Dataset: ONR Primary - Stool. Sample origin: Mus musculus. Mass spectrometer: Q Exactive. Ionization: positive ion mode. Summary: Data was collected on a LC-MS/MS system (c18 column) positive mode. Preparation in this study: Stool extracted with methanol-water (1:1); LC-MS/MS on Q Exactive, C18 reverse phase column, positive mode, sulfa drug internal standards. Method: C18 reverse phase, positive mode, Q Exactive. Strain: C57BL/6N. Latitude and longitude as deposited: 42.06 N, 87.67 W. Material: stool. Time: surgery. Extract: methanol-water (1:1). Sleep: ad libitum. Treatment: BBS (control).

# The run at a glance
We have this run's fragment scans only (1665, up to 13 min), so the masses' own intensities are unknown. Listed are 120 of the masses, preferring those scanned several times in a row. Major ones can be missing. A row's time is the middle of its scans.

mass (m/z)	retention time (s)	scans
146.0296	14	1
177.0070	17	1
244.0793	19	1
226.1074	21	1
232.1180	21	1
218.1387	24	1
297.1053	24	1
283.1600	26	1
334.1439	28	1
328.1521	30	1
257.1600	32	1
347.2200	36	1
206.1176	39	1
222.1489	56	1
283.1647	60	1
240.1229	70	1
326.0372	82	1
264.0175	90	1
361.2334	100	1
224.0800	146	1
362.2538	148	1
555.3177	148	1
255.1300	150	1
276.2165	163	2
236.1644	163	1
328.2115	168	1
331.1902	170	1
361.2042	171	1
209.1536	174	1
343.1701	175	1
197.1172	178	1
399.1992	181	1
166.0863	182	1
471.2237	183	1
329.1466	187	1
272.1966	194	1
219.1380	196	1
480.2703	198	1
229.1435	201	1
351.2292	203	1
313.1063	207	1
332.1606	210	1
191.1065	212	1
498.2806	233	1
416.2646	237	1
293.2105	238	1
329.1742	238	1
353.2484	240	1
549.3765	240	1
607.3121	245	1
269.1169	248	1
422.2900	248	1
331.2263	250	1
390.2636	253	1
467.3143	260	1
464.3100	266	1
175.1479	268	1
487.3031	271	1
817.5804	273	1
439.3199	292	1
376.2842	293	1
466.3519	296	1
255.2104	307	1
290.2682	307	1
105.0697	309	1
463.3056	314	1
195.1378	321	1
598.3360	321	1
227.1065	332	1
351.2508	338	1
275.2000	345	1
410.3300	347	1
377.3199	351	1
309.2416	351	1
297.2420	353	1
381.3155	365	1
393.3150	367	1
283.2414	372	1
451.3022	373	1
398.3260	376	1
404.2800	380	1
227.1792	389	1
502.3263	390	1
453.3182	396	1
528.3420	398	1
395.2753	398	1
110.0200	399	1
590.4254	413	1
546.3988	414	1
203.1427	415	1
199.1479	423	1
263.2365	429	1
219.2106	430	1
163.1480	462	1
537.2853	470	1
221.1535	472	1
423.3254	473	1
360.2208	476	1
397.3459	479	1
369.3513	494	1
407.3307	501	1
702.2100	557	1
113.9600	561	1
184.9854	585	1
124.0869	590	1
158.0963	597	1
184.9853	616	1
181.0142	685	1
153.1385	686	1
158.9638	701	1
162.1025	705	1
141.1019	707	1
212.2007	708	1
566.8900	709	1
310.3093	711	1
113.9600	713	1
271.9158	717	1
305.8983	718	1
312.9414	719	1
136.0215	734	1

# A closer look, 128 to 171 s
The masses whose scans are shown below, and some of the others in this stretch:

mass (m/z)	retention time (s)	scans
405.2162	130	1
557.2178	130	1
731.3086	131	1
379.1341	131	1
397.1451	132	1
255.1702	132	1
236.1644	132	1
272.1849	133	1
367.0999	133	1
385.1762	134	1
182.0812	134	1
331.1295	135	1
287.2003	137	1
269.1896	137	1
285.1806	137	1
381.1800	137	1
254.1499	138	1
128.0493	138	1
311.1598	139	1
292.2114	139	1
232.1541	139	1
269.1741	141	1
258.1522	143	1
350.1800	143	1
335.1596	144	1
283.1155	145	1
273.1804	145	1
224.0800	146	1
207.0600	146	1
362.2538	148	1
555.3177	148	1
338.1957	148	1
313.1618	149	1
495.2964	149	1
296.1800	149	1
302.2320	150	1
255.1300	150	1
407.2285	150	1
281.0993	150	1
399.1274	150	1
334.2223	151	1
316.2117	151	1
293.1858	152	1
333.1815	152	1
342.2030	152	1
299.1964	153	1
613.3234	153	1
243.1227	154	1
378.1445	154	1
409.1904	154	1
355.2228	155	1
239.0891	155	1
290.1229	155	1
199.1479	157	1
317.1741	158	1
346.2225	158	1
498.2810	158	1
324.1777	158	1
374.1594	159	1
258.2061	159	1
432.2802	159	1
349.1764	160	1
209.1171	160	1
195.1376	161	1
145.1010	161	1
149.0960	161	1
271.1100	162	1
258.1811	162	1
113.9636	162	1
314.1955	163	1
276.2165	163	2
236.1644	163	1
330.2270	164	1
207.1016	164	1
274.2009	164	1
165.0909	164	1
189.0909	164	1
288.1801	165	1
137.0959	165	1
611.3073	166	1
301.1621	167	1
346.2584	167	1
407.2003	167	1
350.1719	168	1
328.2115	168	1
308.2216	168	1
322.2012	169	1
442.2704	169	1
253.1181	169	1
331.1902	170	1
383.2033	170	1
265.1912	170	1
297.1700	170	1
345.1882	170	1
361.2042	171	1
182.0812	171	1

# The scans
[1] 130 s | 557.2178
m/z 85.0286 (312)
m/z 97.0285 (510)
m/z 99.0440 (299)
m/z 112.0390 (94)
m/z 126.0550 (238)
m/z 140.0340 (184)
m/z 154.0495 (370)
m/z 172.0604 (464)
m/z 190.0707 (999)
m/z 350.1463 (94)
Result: By mass alone: 172.0604 C7H10NO4+, 154.0495 C7H8NO3+, 140.0340 C6H6NO3+, 126.0550 C6H8NO2+, 112.0390 C5H6NO2+, 99.0440 C5H7O2+, 97.0285 C5H5O2+, 85.0286 C4H5O2+. Formula: undetermined. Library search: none.

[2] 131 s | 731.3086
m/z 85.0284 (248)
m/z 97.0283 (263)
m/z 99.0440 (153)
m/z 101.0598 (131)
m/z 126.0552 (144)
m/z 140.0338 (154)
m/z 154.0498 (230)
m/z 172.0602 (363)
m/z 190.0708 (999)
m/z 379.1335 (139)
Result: By mass alone: 154.0498 C7H8NO3+, 140.0338 C6H6NO3+, 126.0552 C6H8NO2+, 101.0598 C5H9O2+, 99.0440 C5H7O2+, 97.0283 C5H5O2+, 85.0284 C4H5O2+. Formula: undetermined. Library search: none.

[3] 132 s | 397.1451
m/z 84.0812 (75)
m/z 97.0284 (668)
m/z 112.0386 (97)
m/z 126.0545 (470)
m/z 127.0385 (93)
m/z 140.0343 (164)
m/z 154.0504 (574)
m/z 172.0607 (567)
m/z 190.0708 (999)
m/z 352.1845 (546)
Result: Ion formula probably C14H25N2O11+. (p = 0.73).
Peak assignments:
- m/z 190.0708 C7H12NO5+
- m/z 172.0607 C7H10NO4+
- m/z 154.0504 C7H8NO3+
- m/z 140.0343 C6H6NO3+
- m/z 127.0385 C6H7O3+
- m/z 126.0545 C6H8NO2+
- m/z 112.0386 C5H6NO2+
- m/z 97.0284 C5H5O2+
- m/z 84.0812 C5H10N+

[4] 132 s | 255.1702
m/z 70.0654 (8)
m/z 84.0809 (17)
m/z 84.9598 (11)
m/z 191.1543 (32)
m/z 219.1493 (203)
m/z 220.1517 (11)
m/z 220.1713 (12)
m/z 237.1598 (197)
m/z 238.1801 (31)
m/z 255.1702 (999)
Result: C13H23N2O3+; most likely C13H22N2O3 as [M+H]+. No structure assigned. (p = 0.71).
Peak assignments:
- m/z 255.1702 precursor
- m/z 237.1598 C13H21N2O2+ loss of H2O
- m/z 219.1493 C13H19N2O+ loss of 2 H2O
- m/z 191.1543 C12H19N2+ loss of CH2O2 + H2O
- m/z 84.0809 C5H10N+ loss of C8H13NO3
Candidates for C13H22N2O3 [M+H]+, with the chance of each:
- O=C(O)CCCCCCCCC(O)c1cnc[nH]1 (in silico): 0.11
- other: 0.89

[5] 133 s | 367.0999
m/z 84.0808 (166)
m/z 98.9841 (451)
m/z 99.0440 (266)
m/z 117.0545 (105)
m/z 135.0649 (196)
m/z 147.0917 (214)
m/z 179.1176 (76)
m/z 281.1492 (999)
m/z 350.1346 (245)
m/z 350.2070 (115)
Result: By mass alone: 147.0917 C9H11N2+, 117.0545 C5H9O3+, 99.0440 C5H7O2+, 84.0808 C5H10N+. Commonly read as 84.0808 (lysine or pipecolate immonium), though other structures fit. Formula: undetermined. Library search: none.

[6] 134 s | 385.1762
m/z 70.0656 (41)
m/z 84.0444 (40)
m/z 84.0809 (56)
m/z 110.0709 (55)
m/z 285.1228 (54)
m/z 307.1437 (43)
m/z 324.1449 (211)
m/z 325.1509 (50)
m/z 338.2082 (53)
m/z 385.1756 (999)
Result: Ion formula probably C21H25N2O5+. A better scan would help confirm this.

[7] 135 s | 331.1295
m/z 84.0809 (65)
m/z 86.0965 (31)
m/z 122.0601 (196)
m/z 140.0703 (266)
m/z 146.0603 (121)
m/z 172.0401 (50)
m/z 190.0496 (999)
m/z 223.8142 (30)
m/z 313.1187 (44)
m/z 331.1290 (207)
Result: By mass alone: 140.0703 C7H10NO2+, 122.0601 C7H8NO+, 84.0809 C5H10N+. Tentative formulas, best first: C17H19N2O5+ 0.33. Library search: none.

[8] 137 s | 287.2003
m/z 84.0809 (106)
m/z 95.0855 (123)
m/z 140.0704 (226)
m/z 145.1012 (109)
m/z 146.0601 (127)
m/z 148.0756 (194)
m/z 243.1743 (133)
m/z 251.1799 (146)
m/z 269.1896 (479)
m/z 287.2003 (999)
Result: Precursor loses H2O to 269.1896, 2 H2O to 251.1799. By mass alone: 145.1012 C11H13+, 95.0855 C7H11+, 84.0809 C5H10N+. Commonly read as 84.0809 (lysine or pipecolate immonium), though other structures fit. Formula: undetermined. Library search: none.

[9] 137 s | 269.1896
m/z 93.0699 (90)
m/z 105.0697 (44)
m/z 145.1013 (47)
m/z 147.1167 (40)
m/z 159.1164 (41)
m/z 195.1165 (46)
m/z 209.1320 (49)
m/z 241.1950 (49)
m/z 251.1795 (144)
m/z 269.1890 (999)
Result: Precursor loses H2O to 251.1795, CO to 241.1950. By mass alone: 159.1164 C12H15+, 147.1167 C11H15+, 145.1013 C11H13+, 105.0697 C8H9+, 93.0699 C7H9+. Formula: undetermined. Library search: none.

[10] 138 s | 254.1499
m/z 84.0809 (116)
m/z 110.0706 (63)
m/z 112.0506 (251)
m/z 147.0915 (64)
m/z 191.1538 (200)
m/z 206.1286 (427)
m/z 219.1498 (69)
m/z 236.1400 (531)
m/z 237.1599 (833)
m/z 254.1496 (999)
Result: Ion formula probably C12H20N3O3+. A better scan would help confirm this. (p = 0.75).
Peak assignments:
- m/z 254.1496 precursor
- m/z 236.1400 C12H18N3O2+ loss of H2O
- m/z 206.1286 C11H16N3O+ loss of CH4O2
- m/z 147.0915 C9H11N2+ loss of C3H9NO3
- m/z 112.0506 C4H6N3O+ loss of C8H14O2
- m/z 110.0706 C5H8N3+ loss of C7H12O3
- m/z 84.0809 C5H10N+ loss of C7H10N2O3

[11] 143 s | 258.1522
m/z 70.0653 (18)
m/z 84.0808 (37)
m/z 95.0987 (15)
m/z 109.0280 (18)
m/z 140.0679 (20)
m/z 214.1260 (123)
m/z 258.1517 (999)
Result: Tentative formulas, best first: C13H24NO2S+ 0.67. Top candidate: [M+H]+ of C13H23NO2S. Assuming C13H24NO2S+: assigned ions: 214.1260 C11H20NOS+, 109.0280 C6H5O2+, 84.0808 C5H10N+, 70.0653 C4H8N+. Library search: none.

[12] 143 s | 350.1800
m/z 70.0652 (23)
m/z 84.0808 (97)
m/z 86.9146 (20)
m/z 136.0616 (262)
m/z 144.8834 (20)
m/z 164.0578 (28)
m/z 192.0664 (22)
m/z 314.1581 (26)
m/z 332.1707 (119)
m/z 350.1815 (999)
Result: Ion formula probably C15H28NO8+. This ion alone may not settle the call.

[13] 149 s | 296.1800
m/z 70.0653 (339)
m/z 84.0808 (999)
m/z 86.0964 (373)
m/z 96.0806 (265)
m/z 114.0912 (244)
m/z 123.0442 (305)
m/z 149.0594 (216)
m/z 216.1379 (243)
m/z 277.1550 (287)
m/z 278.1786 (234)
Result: By mass alone: 114.0912 C6H12NO+, 96.0806 C6H10N+, 86.0964 C5H12N+, 84.0808 C5H10N+, 70.0653 C4H8N+. Commonly read as 86.0964 (leucine or isoleucine immonium), 84.0808 (lysine or pipecolate immonium), 70.0653 (proline immonium), though other structures fit. Formula: undetermined. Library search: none.

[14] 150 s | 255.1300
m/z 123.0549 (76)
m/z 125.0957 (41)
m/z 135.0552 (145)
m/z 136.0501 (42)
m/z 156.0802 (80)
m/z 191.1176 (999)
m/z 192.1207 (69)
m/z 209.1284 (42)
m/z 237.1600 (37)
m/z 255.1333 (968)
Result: Formula: undetermined. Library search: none.

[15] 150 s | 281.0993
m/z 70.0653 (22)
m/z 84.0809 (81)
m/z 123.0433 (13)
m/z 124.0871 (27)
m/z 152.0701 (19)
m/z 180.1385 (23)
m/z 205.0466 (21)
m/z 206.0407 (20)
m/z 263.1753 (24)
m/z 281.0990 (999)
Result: By mass alone: 124.0871 C6H10N3+, 84.0809 C5H10N+, 70.0653 C4H8N+. Commonly read as 84.0809 (lysine or pipecolate immonium), 70.0653 (proline immonium), though other structures fit. Formula: undetermined. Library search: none.

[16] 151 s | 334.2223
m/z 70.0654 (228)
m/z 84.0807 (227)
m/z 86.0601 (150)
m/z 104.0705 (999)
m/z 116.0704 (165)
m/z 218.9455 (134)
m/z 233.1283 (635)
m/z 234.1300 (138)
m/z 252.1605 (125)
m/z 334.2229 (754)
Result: Ion formula probably C16H32NO6+. This ion alone may not settle the call. (p = 0.61).
Peak assignments:
- m/z 334.2229 precursor
- m/z 116.0704 C5H10NO2+
- m/z 104.0705 C4H10NO2+
- m/z 86.0601 C4H8NO+
- m/z 84.0807 C5H10N+
- m/z 70.0654 C4H8N+

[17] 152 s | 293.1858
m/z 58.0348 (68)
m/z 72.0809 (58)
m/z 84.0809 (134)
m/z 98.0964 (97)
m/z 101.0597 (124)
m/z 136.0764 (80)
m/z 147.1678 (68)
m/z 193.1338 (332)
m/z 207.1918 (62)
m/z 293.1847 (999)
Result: Ion formula probably C16H25N2O3+. (p = 0.84).
Peak assignments:
- m/z 293.1847 precursor
- m/z 193.1338 C11H17N2O+ loss of C5H8O2
- m/z 136.0764 C8H10NO+ loss of C8H15NO2
- m/z 101.0597 C5H9O2+ loss of C11H16N2O
- m/z 98.0964 C6H12N+ loss of C10H13NO3
- m/z 84.0809 C5H10N+
- m/z 72.0809 C4H10N+

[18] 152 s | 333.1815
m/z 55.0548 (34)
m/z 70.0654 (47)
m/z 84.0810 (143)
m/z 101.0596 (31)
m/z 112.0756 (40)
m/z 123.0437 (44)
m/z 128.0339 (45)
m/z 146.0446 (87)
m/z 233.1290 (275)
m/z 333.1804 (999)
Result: C18H25N2O4+; most likely C18H24N2O4 as [M+H]+. No structure assigned. (p = 0.72).
Peak assignments:
- m/z 333.1804 precursor
- m/z 233.1290 C13H17N2O2+ loss of C5H8O2
- m/z 146.0446 C5H8NO4+ loss of C13H17N
- m/z 128.0339 C5H6NO3+
- m/z 123.0437 C7H7O2+
- m/z 112.0756 C6H10NO+
- m/z 101.0596 C5H9O2+
- m/z 84.0810 C5H10N+
- m/z 70.0654 C4H8N+
- m/z 55.0548 C4H7+

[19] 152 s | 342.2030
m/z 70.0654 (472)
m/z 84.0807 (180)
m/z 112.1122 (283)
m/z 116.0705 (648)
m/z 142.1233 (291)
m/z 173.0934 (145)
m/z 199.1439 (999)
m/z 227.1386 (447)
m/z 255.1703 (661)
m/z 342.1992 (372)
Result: C16H28N3O5+; most likely C16H27N3O5 as [M+H]+. No structure assigned. A better scan would help confirm this. (p = 0.86).
Peak assignments:
- m/z 342.1992 precursor
- m/z 255.1703 C13H23N2O3+ loss of C3H5NO2
- m/z 227.1386 C11H19N2O3+ loss of C5H9NO2
- m/z 199.1439 C10H19N2O2+ loss of C6H9NO3
- m/z 142.1233 C8H16NO+
- m/z 116.0705 C5H10NO2+
- m/z 112.1122 C7H14N+
- m/z 84.0807 C5H10N+
- m/z 70.0654 C4H8N+

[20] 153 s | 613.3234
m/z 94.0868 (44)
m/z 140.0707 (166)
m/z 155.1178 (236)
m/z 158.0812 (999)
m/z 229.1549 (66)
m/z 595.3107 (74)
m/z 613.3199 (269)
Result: Tentative formulas, best first: C38H43F2N2O3+ 0.87; C32H45N4O8+ 0.13. Top candidate: [M+H]+ of C38H42F2N2O3. Assuming C38H43F2N2O3+: fragment formulas: 595.3107 C38H41F2N2O2+, 229.1549 C11H21N2O3+, 158.0812 C7H12NO3+, 155.1178 C8H15N2O+, 140.0707 C7H10NO2+. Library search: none.

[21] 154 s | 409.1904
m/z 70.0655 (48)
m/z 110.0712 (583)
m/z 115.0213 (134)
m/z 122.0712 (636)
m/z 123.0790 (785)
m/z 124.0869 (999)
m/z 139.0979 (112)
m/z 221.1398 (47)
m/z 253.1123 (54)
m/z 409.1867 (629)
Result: By mass alone: 139.0979 C6H11N4+, 124.0869 C6H10N3+, 122.0712 C6H8N3+, 110.0712 C5H8N3+. Commonly read as 110.0712 (histidine immonium), though other structures fit. Tentative formulas, best first: C19H29N4O4S+ 0.14. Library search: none.

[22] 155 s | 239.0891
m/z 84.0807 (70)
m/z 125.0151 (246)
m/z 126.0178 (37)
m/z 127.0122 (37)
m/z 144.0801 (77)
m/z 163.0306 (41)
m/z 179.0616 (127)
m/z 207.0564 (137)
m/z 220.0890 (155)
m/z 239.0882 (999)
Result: By mass alone: 144.0801 C10H10N+, 84.0807 C5H10N+. Commonly read as 84.0807 (lysine or pipecolate immonium), though other structures fit. Formula: undetermined. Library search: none.

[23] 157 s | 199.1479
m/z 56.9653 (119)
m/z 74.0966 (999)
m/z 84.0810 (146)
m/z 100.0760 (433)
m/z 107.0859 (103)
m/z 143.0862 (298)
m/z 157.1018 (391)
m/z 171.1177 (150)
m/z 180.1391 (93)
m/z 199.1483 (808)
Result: Precursor loses C2H4 to 171.1177, C3H6 to 157.1018, C4H8 to 143.0862. By mass alone: 107.0859 C8H11+. Formula: undetermined. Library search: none.

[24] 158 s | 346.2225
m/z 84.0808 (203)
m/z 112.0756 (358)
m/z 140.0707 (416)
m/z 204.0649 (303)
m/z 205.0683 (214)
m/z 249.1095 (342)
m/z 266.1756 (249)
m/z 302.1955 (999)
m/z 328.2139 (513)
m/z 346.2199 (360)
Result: Ion formula probably C17H32NO6+. A better scan would help confirm this. (p = 0.68).
Peak assignments:
- m/z 346.2199 precursor
- m/z 302.1955 C15H28NO5+ loss of C2H4O
- m/z 266.1756 C15H24NO3+
- m/z 140.0707 C7H10NO2+
- m/z 112.0756 C6H10NO+
- m/z 84.0808 C5H10N+

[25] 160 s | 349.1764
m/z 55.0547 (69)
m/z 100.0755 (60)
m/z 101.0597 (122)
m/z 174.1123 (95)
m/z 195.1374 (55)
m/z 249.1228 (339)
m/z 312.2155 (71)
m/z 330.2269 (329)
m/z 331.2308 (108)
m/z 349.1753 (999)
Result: By mass alone: 174.1123 C8H16NO3+, 101.0597 C5H9O2+, 100.0755 C5H10NO+, 55.0547 C4H7+. Formula: undetermined. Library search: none.

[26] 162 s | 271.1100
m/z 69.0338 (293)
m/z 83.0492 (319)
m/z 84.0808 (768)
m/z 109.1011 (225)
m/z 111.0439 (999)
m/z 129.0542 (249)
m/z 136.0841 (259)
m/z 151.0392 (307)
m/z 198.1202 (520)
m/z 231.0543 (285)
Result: By mass alone: 129.0542 C6H9O3+, 111.0439 C6H7O2+, 109.1011 C8H13+, 84.0808 C5H10N+, 83.0492 C5H7O+, 69.0338 C4H5O+. Commonly read as 84.0808 (lysine or pipecolate immonium), though other structures fit. Formula: undetermined. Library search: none.

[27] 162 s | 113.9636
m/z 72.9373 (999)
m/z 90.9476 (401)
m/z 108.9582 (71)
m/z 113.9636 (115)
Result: Probably not a sample metabolite as such: iron adduct ion, FeC2H4NO+. (p = 0.97)

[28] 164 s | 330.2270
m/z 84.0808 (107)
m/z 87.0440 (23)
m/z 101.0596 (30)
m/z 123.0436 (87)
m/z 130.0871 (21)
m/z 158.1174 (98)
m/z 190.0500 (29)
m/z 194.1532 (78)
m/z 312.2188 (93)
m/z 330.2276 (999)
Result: Ion formula probably C17H32NO5+. (p = 0.85).
Peak assignments:
- m/z 330.2276 precursor
- m/z 194.1532 C12H20NO+ loss of C5H12O4
- m/z 158.1174 C8H16NO2+ loss of C9H16O3
- m/z 130.0871 C6H12NO2+
- m/z 123.0436 C7H7O2+
- m/z 101.0596 C5H9O2+
- m/z 87.0440 C4H7O2+
- m/z 84.0808 C5H10N+

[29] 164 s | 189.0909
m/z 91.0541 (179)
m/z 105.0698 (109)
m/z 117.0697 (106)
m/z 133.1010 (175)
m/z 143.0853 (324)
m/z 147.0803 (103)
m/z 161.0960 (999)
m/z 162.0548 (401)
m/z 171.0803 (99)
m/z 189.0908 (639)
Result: The ion is C12H13O2+. (p = 1.00).
Peak assignments:
- m/z 189.0908 precursor
- m/z 171.0803 C12H11O+ loss of H2O
- m/z 161.0960 C11H13O+ loss of CO
- m/z 147.0803 C10H11O+ loss of C2H2O
- m/z 143.0853 C11H11+ loss of CH2O2
- m/z 133.1010 C10H13+ loss of C2O2
- m/z 117.0697 C9H9+ loss of C3H4O2
- m/z 105.0698 C8H9+ loss of C4H4O2
- m/z 91.0541 C7H7+ loss of C5H6O2
Candidates for C12H14O3 [M+H-H2O]+, with the chance of each:
- 7-(5-oxocyclopenten-1-yl)hept-5-ynoic acid, O=C(O)CCCC#CCC1=CCCC1=O: 0.07
- 9-butylidene-8,10-dioxatricyclo[4.3.1.01,6]dec-4-en-7-one, CCCC=C1OC(=O)C23C=CCCC12O3: 0.03
- other: 0.90

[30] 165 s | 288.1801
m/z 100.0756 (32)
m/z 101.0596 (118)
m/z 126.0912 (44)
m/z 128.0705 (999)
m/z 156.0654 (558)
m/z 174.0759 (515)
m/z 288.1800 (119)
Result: C14H26NO5+; most likely C14H25NO5 as [M+H]+. No structure assigned. (p = 0.90). Class: Carboxylic acids and derivatives.
Peak assignments:
- m/z 288.1800 precursor
- m/z 174.0759 C7H12NO4+ loss of C7H14O
- m/z 156.0654 C7H10NO3+ loss of C7H16O2
- m/z 128.0705 C6H10NO2+ loss of C8H16O3
- m/z 126.0912 C7H12NO+ loss of C7H14O4
- m/z 101.0596 C5H9O2+ loss of C9H17NO3

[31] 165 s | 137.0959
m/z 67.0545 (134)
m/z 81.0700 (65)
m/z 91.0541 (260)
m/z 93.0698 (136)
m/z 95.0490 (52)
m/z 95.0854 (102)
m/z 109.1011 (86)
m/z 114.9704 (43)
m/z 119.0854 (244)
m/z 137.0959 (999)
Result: The ion is C9H13O+. (p = 1.00).
Peak assignments:
- m/z 137.0959 precursor
- m/z 119.0854 C9H11+ loss of H2O
- m/z 109.1011 C8H13+ loss of CO
- m/z 95.0854 C7H11+ loss of C2H2O
- m/z 95.0490 C6H7O+ loss of C3H6
- m/z 93.0698 C7H9+ loss of C2H4O
- m/z 91.0541 C7H7+ loss of C2H6O
- m/z 81.0700 C6H9+ loss of C3H4O
- m/z 67.0545 C5H7+ loss of C4H6O

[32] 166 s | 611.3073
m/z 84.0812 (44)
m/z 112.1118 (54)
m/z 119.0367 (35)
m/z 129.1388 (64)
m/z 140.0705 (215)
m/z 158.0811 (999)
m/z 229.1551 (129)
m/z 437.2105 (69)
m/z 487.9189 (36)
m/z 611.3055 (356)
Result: By mass alone: 158.0811 C7H12NO3+, 140.0705 C7H10NO2+, 129.1388 C7H17N2+, 112.1118 C7H14N+. Formula: undetermined. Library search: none.

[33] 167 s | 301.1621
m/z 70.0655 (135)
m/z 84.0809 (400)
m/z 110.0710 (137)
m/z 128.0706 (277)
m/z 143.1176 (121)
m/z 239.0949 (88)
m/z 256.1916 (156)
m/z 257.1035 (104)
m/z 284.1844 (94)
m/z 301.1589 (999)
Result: By mass alone: 143.1176 C7H15N2O+, 128.0706 C6H10NO2+, 110.0710 C5H8N3+, 84.0809 C5H10N+, 70.0655 C4H8N+. Commonly read as 110.0710 (histidine immonium), 84.0809 (lysine or pipecolate immonium), 70.0655 (proline immonium), though other structures fit. Formula: undetermined. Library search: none.

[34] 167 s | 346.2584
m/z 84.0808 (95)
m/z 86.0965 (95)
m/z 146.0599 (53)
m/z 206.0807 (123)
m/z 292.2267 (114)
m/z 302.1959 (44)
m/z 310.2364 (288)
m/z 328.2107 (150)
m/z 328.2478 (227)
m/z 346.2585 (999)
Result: C18H36NO5+; most likely C18H35NO5 as [M+H]+. No structure assigned. (p = 0.81).
Peak assignments:
- m/z 346.2585 precursor
- m/z 328.2478 C18H34NO4+ loss of H2O
- m/z 310.2364 C18H32NO3+ loss of 2 H2O
- m/z 302.1959 C15H28NO5+ loss of C3H8
- m/z 292.2267 C18H30NO2+ loss of 3 H2O
- m/z 146.0599 C9H8NO+
- m/z 86.0965 C5H12N+
- m/z 84.0808 C5H10N+
Candidates for C18H35NO5 [M+H]+, with the chance of each:
- CC1NC(CCC(O)CCCCCCC(O)CC(=O)O)CCC1O: 0.06
- Broussonetine D, O=C(CCCCO)CCCCCCCCC1NC(CO)C(O)C1O: 0.04
- other: 0.90

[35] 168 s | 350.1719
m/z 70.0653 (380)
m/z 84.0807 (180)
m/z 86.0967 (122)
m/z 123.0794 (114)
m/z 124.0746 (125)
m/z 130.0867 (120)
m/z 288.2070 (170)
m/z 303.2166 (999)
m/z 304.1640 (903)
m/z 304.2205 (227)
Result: By mass alone: 130.0867 C6H12NO2+, 86.0967 C5H12N+, 84.0807 C5H10N+, 70.0653 C4H8N+. Commonly read as 84.0807 (lysine or pipecolate immonium), 70.0653 (proline immonium), though other structures fit. Formula: undetermined. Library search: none.

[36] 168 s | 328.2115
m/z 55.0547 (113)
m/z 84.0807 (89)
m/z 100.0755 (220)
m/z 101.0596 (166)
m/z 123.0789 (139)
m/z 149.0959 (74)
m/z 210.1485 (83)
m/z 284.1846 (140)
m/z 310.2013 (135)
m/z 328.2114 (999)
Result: The ion is C17H30NO5+. (p = 0.92).
Peak assignments:
- m/z 328.2114 precursor
- m/z 310.2013 C17H28NO4+ loss of H2O
- m/z 284.1846 C15H26NO4+ loss of C2H4O
- m/z 210.1485 C12H20NO2+ loss of C5H10O3
- m/z 149.0959 C10H13O+ loss of C7H17NO4
- m/z 101.0596 C5H9O2+
- m/z 100.0755 C5H10NO+
- m/z 84.0807 C5H10N+
- m/z 55.0547 C4H7+

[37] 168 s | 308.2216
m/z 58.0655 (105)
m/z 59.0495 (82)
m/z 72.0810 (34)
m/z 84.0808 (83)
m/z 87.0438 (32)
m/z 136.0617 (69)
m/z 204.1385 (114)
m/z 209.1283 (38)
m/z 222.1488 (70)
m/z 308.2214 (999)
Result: The ion is C18H30NO3+. (p = 0.98).
Peak assignments:
- m/z 308.2214 precursor
- m/z 222.1488 C13H20NO2+ loss of C5H10O
- m/z 204.1385 C13H18NO+ loss of C5H12O2
- m/z 87.0438 C4H7O2+
- m/z 84.0808 C5H10N+
- m/z 72.0810 C4H10N+
- m/z 59.0495 C3H7O+
- m/z 58.0655 C3H8N+

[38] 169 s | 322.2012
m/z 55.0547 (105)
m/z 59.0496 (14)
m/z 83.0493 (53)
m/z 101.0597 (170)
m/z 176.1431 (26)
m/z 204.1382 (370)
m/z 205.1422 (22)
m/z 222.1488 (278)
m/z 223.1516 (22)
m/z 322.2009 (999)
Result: The ion is C18H28NO4+. (p = 1.00).
Peak assignments:
- m/z 322.2009 precursor
- m/z 222.1488 C13H20NO2+ loss of C5H8O2
- m/z 204.1382 C13H18NO+ loss of C5H10O3
- m/z 176.1431 C12H18N+ loss of C6H10O4
- m/z 101.0597 C5H9O2+
- m/z 83.0493 C5H7O+
- m/z 55.0547 C4H7+

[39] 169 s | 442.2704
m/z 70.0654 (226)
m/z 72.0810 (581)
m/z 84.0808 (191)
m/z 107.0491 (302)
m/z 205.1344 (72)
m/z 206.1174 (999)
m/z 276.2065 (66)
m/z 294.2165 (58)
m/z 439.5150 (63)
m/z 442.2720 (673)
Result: C25H36N3O4+; most likely C25H35N3O4 as [M+H]+. No structure assigned. (p = 0.95). Class: Phenols.
Peak assignments:
- m/z 442.2720 precursor
- m/z 294.2165 C16H28N3O2+ loss of C9H8O2
- m/z 276.2065 C16H26N3O+ loss of C9H10O3
- m/z 206.1174 C12H16NO2+
- m/z 205.1344 C12H17N2O+
- m/z 107.0491 C7H7O+
- m/z 84.0808 C5H10N+
- m/z 72.0810 C4H10N+
- m/z 70.0654 C4H8N+
Candidates for C25H35N3O4 [M+H]+, with the chance of each:
- NCCCCN(CCCNC(=O)CCc1ccc(O)cc1)C(=O)CCc1ccc(O)cc1 (in silico): 0.17
- O=C(CCc1ccc(O)cc1)NCCCCNCCCNC(=O)CCc1ccc(O)cc1 (in silico): 0.03
- other: 0.80

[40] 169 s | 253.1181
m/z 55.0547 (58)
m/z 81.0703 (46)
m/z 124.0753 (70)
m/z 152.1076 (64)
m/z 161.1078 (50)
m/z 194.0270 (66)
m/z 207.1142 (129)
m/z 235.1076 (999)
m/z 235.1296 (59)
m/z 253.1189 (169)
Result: C12H17N2O4+; most likely C12H16N2O4 as [M+H]+. No structure assigned. (p = 0.71).
Peak assignments:
- m/z 253.1189 precursor
- m/z 235.1076 C12H15N2O3+ loss of H2O
- m/z 161.1078 C10H13N2+ loss of C2H4O4
- m/z 152.1076 C9H14NO+ loss of C3H3NO3
- m/z 124.0753 C7H10NO+ loss of C5H7NO3
- m/z 81.0703 C6H9+ loss of C6H8N2O4
- m/z 55.0547 C4H7+ loss of C8H10N2O4
Candidates for C12H16N2O4 [M+H]+, with the chance of each:
- 3-ethyl-2,5-pyrazinedipropanoic acid, CCc1nc(CCC(=O)O)cnc1CCC(=O)O: 0.44
- Cc1nc(CCC(=O)O)c(C)nc1CCC(=O)O: 0.07
- O=C(O)CCCc1cnc(CCCC(=O)O)cn1 (in silico): 0.04
- other: 0.45

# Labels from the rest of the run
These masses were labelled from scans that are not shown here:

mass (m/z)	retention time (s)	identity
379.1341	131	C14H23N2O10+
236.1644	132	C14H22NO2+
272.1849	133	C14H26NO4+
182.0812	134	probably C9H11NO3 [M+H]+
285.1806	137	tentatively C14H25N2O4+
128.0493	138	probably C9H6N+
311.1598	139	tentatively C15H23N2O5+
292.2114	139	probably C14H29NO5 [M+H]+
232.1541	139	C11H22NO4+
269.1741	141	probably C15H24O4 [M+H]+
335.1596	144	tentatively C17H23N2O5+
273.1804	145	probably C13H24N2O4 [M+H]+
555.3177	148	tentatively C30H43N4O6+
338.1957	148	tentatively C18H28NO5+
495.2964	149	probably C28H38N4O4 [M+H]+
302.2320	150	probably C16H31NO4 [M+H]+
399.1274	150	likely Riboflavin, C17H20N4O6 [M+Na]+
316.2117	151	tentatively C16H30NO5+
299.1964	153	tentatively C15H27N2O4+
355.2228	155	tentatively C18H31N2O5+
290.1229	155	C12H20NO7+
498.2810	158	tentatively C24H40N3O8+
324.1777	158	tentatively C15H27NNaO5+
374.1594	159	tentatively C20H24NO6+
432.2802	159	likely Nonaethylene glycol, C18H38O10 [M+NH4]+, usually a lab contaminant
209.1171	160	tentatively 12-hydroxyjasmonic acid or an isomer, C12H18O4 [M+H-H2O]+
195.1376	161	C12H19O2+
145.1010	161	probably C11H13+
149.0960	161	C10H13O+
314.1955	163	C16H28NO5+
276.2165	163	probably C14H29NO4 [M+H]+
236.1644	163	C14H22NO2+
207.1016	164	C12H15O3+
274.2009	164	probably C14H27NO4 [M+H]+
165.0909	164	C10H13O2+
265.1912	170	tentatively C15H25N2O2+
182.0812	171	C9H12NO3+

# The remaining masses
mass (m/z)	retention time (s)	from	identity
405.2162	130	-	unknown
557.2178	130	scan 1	unknown
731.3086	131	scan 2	unknown
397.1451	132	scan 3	tentatively C14H25N2O11+
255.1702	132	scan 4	probably C13H22N2O3 [M+H]+
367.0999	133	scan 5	unknown
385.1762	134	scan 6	tentatively C21H25N2O5+
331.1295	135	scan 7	unknown
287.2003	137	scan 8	unknown
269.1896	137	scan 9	unknown
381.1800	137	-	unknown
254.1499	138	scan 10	tentatively C12H20N3O3+
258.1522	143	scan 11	unknown
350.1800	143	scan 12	tentatively C15H28NO8+
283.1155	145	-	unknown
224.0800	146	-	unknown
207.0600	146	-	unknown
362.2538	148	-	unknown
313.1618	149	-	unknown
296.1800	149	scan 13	unknown
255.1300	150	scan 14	unknown
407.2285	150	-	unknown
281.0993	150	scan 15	unknown
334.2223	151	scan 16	tentatively C16H32NO6+
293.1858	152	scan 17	tentatively C16H25N2O3+
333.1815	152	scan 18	probably C18H24N2O4 [M+H]+
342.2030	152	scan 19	probably C16H27N3O5 [M+H]+
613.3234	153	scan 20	unknown
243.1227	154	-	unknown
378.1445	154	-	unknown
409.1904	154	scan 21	unknown
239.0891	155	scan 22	unknown
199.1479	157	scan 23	unknown
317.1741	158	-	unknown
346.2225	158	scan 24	tentatively C17H32NO6+
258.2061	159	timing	probably [M+H-H2O]+ of the molecule that gives 276.2165 (C14H29NO4)
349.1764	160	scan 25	unknown
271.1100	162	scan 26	unknown
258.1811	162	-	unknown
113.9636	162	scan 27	probably an iron adduct ion
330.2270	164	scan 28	tentatively C17H32NO5+
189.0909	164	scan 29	C12H13O2+
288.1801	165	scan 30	probably C14H25NO5 [M+H]+
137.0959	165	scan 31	C9H13O+
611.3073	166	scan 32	unknown
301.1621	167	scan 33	unknown
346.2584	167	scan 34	probably C18H35NO5 [M+H]+
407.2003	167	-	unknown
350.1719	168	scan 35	unknown
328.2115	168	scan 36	C17H30NO5+
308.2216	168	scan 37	C18H30NO3+
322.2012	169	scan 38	C18H28NO4+
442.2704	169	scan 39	probably C25H35N3O4 [M+H]+
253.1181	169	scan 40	probably C12H16N2O4 [M+H]+
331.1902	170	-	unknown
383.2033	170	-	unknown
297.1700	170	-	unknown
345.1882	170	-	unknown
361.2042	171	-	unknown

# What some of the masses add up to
- At 163 s, 2 masses probably come from one molecule, C14H29NO4: 276.2165 [M+H]+ and 258.2061 [M+H-H2O]+.